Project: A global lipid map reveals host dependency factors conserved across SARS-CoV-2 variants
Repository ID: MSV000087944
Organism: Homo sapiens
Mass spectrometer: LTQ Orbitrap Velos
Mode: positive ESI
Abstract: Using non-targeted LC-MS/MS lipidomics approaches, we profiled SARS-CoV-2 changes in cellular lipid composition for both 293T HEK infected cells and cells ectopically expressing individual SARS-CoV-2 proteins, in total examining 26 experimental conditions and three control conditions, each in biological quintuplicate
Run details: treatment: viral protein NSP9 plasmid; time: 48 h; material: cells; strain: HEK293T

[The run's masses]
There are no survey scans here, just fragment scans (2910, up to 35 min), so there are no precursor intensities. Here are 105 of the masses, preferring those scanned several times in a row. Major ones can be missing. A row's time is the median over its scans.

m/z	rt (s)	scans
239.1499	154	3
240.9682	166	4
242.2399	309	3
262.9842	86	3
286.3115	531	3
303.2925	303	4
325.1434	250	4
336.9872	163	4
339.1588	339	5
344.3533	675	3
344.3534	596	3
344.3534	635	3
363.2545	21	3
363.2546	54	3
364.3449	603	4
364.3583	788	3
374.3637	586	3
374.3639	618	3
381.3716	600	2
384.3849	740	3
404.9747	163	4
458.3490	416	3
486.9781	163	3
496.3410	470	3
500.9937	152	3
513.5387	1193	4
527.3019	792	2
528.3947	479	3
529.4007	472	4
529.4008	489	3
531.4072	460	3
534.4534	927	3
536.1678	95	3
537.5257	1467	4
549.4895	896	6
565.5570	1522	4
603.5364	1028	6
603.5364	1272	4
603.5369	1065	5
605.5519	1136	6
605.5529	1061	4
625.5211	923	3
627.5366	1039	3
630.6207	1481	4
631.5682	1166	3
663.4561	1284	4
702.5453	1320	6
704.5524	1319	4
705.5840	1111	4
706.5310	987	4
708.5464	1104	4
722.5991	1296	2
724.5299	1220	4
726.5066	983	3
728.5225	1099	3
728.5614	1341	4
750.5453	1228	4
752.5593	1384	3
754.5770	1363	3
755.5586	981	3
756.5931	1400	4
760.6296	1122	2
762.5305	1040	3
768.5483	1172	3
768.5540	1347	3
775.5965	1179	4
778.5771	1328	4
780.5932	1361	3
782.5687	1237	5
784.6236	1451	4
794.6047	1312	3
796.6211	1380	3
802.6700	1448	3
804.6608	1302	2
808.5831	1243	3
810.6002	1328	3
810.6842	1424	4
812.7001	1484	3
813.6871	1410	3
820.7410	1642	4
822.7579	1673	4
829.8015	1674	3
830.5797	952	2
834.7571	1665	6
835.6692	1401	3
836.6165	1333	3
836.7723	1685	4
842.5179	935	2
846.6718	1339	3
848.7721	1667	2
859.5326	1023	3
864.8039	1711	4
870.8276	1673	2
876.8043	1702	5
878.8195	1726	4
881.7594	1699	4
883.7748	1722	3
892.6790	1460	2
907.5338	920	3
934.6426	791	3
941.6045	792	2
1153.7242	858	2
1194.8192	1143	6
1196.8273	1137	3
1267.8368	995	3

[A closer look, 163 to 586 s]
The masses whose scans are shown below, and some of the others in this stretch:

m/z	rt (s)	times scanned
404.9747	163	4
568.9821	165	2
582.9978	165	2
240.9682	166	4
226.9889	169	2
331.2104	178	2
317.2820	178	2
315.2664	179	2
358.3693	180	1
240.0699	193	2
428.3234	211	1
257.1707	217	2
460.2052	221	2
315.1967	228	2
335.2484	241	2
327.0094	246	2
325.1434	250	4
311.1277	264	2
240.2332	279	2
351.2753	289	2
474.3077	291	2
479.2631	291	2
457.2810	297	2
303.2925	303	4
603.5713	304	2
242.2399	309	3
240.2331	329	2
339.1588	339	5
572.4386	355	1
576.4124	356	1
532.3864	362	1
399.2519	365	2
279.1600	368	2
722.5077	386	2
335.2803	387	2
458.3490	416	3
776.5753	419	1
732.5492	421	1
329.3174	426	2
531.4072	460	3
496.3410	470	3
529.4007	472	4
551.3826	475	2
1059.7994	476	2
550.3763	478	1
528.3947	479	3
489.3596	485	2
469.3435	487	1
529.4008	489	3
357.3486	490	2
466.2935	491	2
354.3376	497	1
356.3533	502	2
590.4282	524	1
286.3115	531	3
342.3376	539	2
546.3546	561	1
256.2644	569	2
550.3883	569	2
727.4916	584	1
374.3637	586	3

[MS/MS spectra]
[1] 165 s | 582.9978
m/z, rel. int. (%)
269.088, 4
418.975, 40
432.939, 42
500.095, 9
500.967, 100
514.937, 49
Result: Reads as inorganic or metal-containing ion. Confidence 0.65.

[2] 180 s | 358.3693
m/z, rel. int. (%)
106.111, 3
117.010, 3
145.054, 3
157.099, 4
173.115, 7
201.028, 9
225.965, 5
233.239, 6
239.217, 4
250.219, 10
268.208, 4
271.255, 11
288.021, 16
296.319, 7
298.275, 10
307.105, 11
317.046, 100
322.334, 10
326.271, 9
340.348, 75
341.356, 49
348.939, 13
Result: Ion formula probably C22H48NO2+. A better scan would help confirm this. Some main peaks are unassigned, so the spectrum may be mixed.

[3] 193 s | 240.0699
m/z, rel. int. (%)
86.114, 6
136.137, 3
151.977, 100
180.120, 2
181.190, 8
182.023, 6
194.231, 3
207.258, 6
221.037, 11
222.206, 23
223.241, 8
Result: Ion formula probably C11H14NO3S+. A better scan would help confirm this. Some main peaks are unassigned, so the spectrum may be mixed.

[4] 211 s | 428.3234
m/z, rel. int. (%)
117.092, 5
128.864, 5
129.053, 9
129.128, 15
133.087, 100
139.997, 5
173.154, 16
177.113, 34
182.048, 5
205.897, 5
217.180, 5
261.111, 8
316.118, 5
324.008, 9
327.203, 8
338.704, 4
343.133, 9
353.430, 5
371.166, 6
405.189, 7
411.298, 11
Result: Likely formula C20H42O8 ([M+NH4]+, ion C20H46NO8+). Confidence 0.96. Likely class: Organooxygen compounds.
Chance of each structure for C20H42O8 [M+NH4]+:
- CCCCCCOCCOCCOCCOCCOCCOCCOCCO (0.51)
- CCC(C)CCOCCOCCOCCOCCOCCOCCOCCO (0.10)
- CC(C)(C)CCOCCOCCOCCOCCOCCOCCOCCO (0.06)
- CCCC(C)COCCOCCOCCOCCOCCOCCOCCO (0.03)
- something else (0.30)
Fragment ions:
- m/z 117.092 C6H13O2+
- m/z 129.128 C8H17O+
- m/z 133.087 C6H13O3+
- m/z 173.154 C10H21O2+
- m/z 177.113 C8H17O4+
- m/z 217.180 C12H25O3+
- m/z 327.203 C14H31O8+

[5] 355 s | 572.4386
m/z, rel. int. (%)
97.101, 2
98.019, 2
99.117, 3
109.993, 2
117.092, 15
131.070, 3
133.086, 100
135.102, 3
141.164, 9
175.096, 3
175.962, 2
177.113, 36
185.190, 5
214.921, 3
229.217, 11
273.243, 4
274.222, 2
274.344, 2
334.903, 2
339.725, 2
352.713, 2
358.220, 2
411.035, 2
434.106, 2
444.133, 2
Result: Likely formula C28H58O10 ([M+NH4]+, ion C28H62NO10+). Confidence 0.98. Likely class: Organooxygen compounds.
Chance of each structure for C28H58O10 [M+NH4]+:
- CCCCCCCCCCOCCOCCOCCOCCOCCOCCOCCOCCOCCO (0.50)
- CC(C)CCCCCCCOCCOCCOCCOCCOCCOCCOCCOCCOCCO (0.05)
- something else (0.45)
Fragment ions:
- m/z 117.092 C6H13O2+
- m/z 133.086 C6H13O3+
- m/z 141.164 C10H21+
- m/z 177.113 C8H17O4+
- m/z 185.190 C12H25O+
- m/z 229.217 C14H29O2+
- m/z 273.243 C16H33O3+

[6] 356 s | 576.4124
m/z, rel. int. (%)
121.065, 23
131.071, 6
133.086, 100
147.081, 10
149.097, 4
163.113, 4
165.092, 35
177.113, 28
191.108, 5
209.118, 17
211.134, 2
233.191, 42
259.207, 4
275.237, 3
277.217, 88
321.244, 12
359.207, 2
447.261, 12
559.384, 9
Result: The ion is C30H58NO9+. Confidence 1.00. Likely class: Benzene and substituted derivatives.
Fragment ions:
- m/z 121.065 C8H9O+
- m/z 131.071 C6H11O3+
- m/z 133.086 C6H13O3+
- m/z 147.081 C10H11O+
- m/z 149.097 C10H13O+
- m/z 165.092 C10H13O2+
- m/z 177.113 C8H17O4+
- m/z 191.108 C12H15O2+
- m/z 209.118 C12H17O3+
- m/z 233.191 C16H25O+
- m/z 277.217 C18H29O2+
- m/z 447.261 C22H39O9+

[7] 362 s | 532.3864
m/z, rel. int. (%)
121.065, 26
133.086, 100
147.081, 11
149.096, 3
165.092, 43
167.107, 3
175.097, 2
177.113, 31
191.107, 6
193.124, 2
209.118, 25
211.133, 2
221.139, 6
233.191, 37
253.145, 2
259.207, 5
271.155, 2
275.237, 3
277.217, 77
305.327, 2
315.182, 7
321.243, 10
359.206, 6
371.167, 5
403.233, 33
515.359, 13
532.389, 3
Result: The ion is C28H54NO8+. Confidence 1.00. Likely class: Benzene and substituted derivatives.
Fragment ions:
- m/z 121.065 C8H9O+
- m/z 147.081 C10H11O+
- m/z 165.092 C10H13O2+
- m/z 191.107 C12H15O2+
- m/z 209.118 C12H17O3+
- m/z 233.191 C16H25O+
- m/z 259.207 C18H27O+
- m/z 277.217 C18H29O2+
- m/z 315.182 C16H27O6+
- m/z 403.233 C20H35O8+
- m/z 515.359 C28H51O8+ (NH3 lost)
- m/z 532.389 C28H54NO8+ precursor

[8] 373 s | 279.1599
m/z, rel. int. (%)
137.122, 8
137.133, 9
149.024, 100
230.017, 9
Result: Likely formula C16H22O4 ([M+H]+, ion C16H23O4+). Confidence 0.95. Likely class: Benzene and substituted derivatives.
Fragment ions:
- m/z 137.133 C10H17+
- m/z 149.024 C8H5O3+

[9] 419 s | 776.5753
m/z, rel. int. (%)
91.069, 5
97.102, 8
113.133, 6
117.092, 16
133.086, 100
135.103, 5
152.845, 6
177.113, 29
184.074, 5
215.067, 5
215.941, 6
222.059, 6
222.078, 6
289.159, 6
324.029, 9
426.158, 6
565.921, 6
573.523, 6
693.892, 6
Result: Tentatively CCCCCCCCCCCCOCCOCCOCCOCCOCCOCCOCCOCCOCCOCCOCCOCCOCCO or a related isomer (C38H78O14, [M+NH4]+). Confidence 0.52. Likely class: Organooxygen compounds.
Fragment ions:
- m/z 97.102 C7H13+
- m/z 113.133 C8H17+
- m/z 117.092 C6H13O2+
- m/z 133.086 C6H13O3+
- m/z 135.103 C6H15O3+
- m/z 177.113 C8H17O4+

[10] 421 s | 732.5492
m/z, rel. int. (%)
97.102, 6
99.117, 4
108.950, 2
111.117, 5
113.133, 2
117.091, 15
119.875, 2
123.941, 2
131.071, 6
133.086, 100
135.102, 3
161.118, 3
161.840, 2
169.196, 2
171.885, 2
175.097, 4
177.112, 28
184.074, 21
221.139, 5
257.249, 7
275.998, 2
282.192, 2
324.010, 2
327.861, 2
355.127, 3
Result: Tentatively CCCCCCCCCCCCOCCOCCOCCOCCOCCOCCOCCOCCOCCOCCOCCOCCO or a related isomer (C36H74O13, [M+NH4]+). Confidence 0.55. Likely class: Organooxygen compounds.
Fragment ions:
- m/z 97.102 C7H13+
- m/z 99.117 C7H15+
- m/z 111.117 C8H15+
- m/z 117.091 C6H13O2+
- m/z 131.071 C6H11O3+
- m/z 133.086 C6H13O3+
- m/z 175.097 C8H15O4+
- m/z 177.112 C8H17O4+
- m/z 221.139 C10H21O5+
- m/z 257.249 C16H33O2+

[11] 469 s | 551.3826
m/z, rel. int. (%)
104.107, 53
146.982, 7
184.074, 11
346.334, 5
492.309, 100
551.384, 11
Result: Ion formula probably C32H52N2NaO4+. This ion alone may not settle the call. Confidence 0.76.
Fragment ions:
- m/z 104.107 C5H14NO+
- m/z 492.309 C29H43NNaO4+ (C3H9N lost)
- m/z 551.384 C32H52N2NaO4+ precursor

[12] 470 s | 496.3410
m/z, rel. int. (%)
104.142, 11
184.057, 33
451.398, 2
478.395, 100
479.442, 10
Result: The ion is C24H51NO7P+. A better scan would help confirm this. Some main peaks are unassigned, so the spectrum may be mixed.

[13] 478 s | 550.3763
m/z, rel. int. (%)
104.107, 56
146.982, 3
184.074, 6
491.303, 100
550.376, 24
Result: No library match. Candidate ion formulas, none certain: C31H52NO7+ 0.28. Precursor loses C3H9N to 491.303. Small ions: 104.107 C5H14NO+. Possible markers: 104.107 (choline).

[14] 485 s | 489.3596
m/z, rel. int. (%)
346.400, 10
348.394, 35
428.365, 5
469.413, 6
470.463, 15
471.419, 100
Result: The ion is C30H49O5+. A better scan would help confirm this. Some main peaks are unassigned, so the spectrum may be mixed.

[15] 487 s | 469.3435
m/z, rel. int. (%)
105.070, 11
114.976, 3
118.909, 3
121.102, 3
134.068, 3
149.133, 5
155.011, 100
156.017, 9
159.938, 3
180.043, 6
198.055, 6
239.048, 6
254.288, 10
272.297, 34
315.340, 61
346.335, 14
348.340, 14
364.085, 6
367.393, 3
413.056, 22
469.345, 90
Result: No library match. No confident formula. Small ions: 149.133 C11H17+, 105.070 C8H9+.

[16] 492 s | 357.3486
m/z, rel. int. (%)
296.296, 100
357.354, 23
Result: Likely formula C21H44N2O2 ([M+H]+, ion C21H45N2O2+). A better scan would help confirm this. Confidence 0.91.
Chance of each structure for C21H44N2O2 [M+H]+:
- 3-(hexadecanoylamino)-N,N-dimethylpropan-1-amine oxide, CCCCCCCCCCCCCCCC(=O)NCCC[N+](C)(C)[O-] (0.45)
- something else (0.55)
Fragment ions:
- m/z 296.296 C19H38NO+ (C2H7NO lost)

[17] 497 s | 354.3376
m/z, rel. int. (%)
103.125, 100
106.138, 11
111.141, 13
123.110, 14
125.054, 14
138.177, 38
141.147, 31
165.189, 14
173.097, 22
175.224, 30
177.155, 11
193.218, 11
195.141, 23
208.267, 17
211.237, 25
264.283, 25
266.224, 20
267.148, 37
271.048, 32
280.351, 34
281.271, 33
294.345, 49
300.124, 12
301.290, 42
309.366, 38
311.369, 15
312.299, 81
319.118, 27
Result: Ion formula probably C22H44NO2+. A better scan would help confirm this. Some main peaks are unassigned, so the spectrum may be mixed.

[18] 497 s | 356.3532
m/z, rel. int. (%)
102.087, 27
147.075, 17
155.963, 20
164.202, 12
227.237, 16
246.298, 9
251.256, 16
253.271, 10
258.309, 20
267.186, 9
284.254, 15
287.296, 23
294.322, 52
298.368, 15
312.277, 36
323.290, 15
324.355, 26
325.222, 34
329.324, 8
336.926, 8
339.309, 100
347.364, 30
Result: Ion formula probably C22H46NO2+. Some main peaks are unassigned, so the spectrum may be mixed.

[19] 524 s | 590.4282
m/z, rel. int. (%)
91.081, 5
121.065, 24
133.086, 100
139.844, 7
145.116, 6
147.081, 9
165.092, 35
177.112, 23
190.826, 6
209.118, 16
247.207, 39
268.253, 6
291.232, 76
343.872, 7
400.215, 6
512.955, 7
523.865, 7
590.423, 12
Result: Tentatively CCCCCCCCCc1ccc(OCCOCCOCCOCCOCCOCCOCCOCCO)cc1 or a related isomer (C31H56O9, [M+NH4]+). Confidence 0.52.
Chance of each structure for C31H56O9 [M+NH4]+:
- CCCCCCCCCc1ccc(OCCOCCOCCOCCOCCOCCOCCOCCO)cc1 (0.34)
- CCC(C)CCC(CC)c1ccc(OCCOCCOCCOCCOCCOCCOCCOCCO)cc1 (0.04)
- CCCCCCC(C)(C)c1ccc(OCCOCCOCCOCCOCCOCCOCCOCCO)cc1 (0.04)
- CCCCC(CCCC)c1ccc(OCCOCCOCCOCCOCCOCCOCCOCCO)cc1 (0.03)
- something else (0.55)
Fragment ions:
- m/z 121.065 C8H9O+
- m/z 147.081 C10H11O+
- m/z 165.092 C10H13O2+
- m/z 209.118 C12H17O3+
- m/z 247.207 C17H27O+
- m/z 291.232 C19H31O2+
- m/z 590.423 C31H60NO9+ precursor

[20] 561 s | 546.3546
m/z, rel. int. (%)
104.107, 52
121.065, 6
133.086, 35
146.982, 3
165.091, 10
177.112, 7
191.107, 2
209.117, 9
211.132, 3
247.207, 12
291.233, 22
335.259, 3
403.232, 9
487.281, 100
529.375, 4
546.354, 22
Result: Level 3: C26H54NO7P | [M+Na]+ | LPC 18:0 or isomer. Compound class: lysophosphatidylcholine.
Fragment ions:
- m/z 104.107 C5H14NO+
- m/z 146.982 C2H5NaO4P+
- m/z 291.233 C19H31O2+
- m/z 487.281 C23H45NaO7P+ (C3H9N lost)
- m/z 546.354 C26H54NNaO7P+ precursor

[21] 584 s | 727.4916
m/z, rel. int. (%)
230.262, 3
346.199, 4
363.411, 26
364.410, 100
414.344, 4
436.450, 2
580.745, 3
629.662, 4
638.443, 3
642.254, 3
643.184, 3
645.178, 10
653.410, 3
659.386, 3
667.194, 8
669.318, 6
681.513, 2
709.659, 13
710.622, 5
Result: Ion formula probably C42H67N2O8+. This ion alone may not settle the call. Some main peaks are unassigned, so the spectrum may be mixed.

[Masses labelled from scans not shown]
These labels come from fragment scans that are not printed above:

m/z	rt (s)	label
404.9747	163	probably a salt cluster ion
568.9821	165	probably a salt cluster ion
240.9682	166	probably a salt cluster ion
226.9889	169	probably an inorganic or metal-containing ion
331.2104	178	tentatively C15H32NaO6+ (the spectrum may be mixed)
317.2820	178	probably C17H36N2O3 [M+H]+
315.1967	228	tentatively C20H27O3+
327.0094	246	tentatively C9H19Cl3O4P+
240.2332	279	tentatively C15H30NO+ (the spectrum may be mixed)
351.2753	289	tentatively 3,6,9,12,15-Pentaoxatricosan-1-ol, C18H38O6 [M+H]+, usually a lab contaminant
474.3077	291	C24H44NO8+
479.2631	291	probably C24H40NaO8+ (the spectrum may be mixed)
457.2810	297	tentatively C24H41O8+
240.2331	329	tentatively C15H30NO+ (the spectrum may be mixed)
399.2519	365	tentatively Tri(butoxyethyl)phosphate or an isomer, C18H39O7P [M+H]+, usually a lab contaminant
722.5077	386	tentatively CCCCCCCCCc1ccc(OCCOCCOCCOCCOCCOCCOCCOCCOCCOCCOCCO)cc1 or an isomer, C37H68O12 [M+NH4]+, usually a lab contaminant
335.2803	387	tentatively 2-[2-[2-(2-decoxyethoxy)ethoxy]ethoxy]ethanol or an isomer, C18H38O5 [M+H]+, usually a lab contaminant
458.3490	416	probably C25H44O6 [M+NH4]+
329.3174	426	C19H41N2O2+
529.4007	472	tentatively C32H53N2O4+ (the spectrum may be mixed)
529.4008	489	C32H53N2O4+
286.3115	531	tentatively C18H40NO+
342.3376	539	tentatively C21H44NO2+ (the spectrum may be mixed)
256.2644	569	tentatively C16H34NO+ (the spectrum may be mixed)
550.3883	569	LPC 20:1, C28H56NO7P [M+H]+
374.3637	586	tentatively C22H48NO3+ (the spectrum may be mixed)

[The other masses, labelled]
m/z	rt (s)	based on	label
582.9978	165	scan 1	probably an inorganic or metal-containing ion
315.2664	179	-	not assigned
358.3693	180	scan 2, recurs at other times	tentatively C22H48NO2+ (the spectrum may be mixed) (perhaps background, or a peak's tail)
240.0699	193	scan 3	tentatively C11H14NO3S+ (the spectrum may be mixed)
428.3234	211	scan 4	probably C20H42O8 [M+NH4]+
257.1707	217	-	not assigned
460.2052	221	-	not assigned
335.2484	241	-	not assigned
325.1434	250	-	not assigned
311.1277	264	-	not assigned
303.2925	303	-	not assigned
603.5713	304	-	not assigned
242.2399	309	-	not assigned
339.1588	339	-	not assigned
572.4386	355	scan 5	probably C28H58O10 [M+NH4]+, in a PEG-type series, so probably a contaminant
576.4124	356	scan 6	C30H58NO9+, in a PEG-type series, so probably a contaminant
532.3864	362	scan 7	C28H54NO8+, in a PEG-type series, so probably a contaminant
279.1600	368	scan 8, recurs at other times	probably C16H22O4 [M+H]+ (perhaps background, or a peak's tail)
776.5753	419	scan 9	tentatively CCCCCCCCCCCCOCCOCCOCCOCCOCCOCCOCCOCCOCCOCCOCCOCCOCCO or an isomer, C38H78O14 [M+NH4]+, usually a lab contaminant
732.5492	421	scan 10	tentatively CCCCCCCCCCCCOCCOCCOCCOCCOCCOCCOCCOCCOCCOCCOCCOCCO or an isomer, C36H74O13 [M+NH4]+, usually a lab contaminant
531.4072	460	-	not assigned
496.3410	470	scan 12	probably C24H51NO7P+ (the spectrum may be mixed)
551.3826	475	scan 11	tentatively C32H52N2NaO4+
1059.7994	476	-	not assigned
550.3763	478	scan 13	not assigned
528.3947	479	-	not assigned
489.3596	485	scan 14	probably C30H49O5+ (the spectrum may be mixed)
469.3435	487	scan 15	not assigned
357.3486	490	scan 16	probably C21H44N2O2 [M+H]+
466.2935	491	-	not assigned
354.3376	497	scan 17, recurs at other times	tentatively C22H44NO2+ (the spectrum may be mixed) (perhaps background, or a peak's tail)
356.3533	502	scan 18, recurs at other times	tentatively C22H46NO2+ (the spectrum may be mixed) (perhaps background, or a peak's tail)
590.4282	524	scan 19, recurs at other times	tentatively CCCCCCCCCc1ccc(OCCOCCOCCOCCOCCOCCOCCOCCO)cc1 or an isomer, C31H56O9 [M+NH4]+, usually a lab contaminant (perhaps background, or a peak's tail)
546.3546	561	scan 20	tentatively LPC 18:0 or an isomer, C26H54NO7P [M+Na]+
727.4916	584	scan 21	tentatively C42H67N2O8+ (the spectrum may be mixed)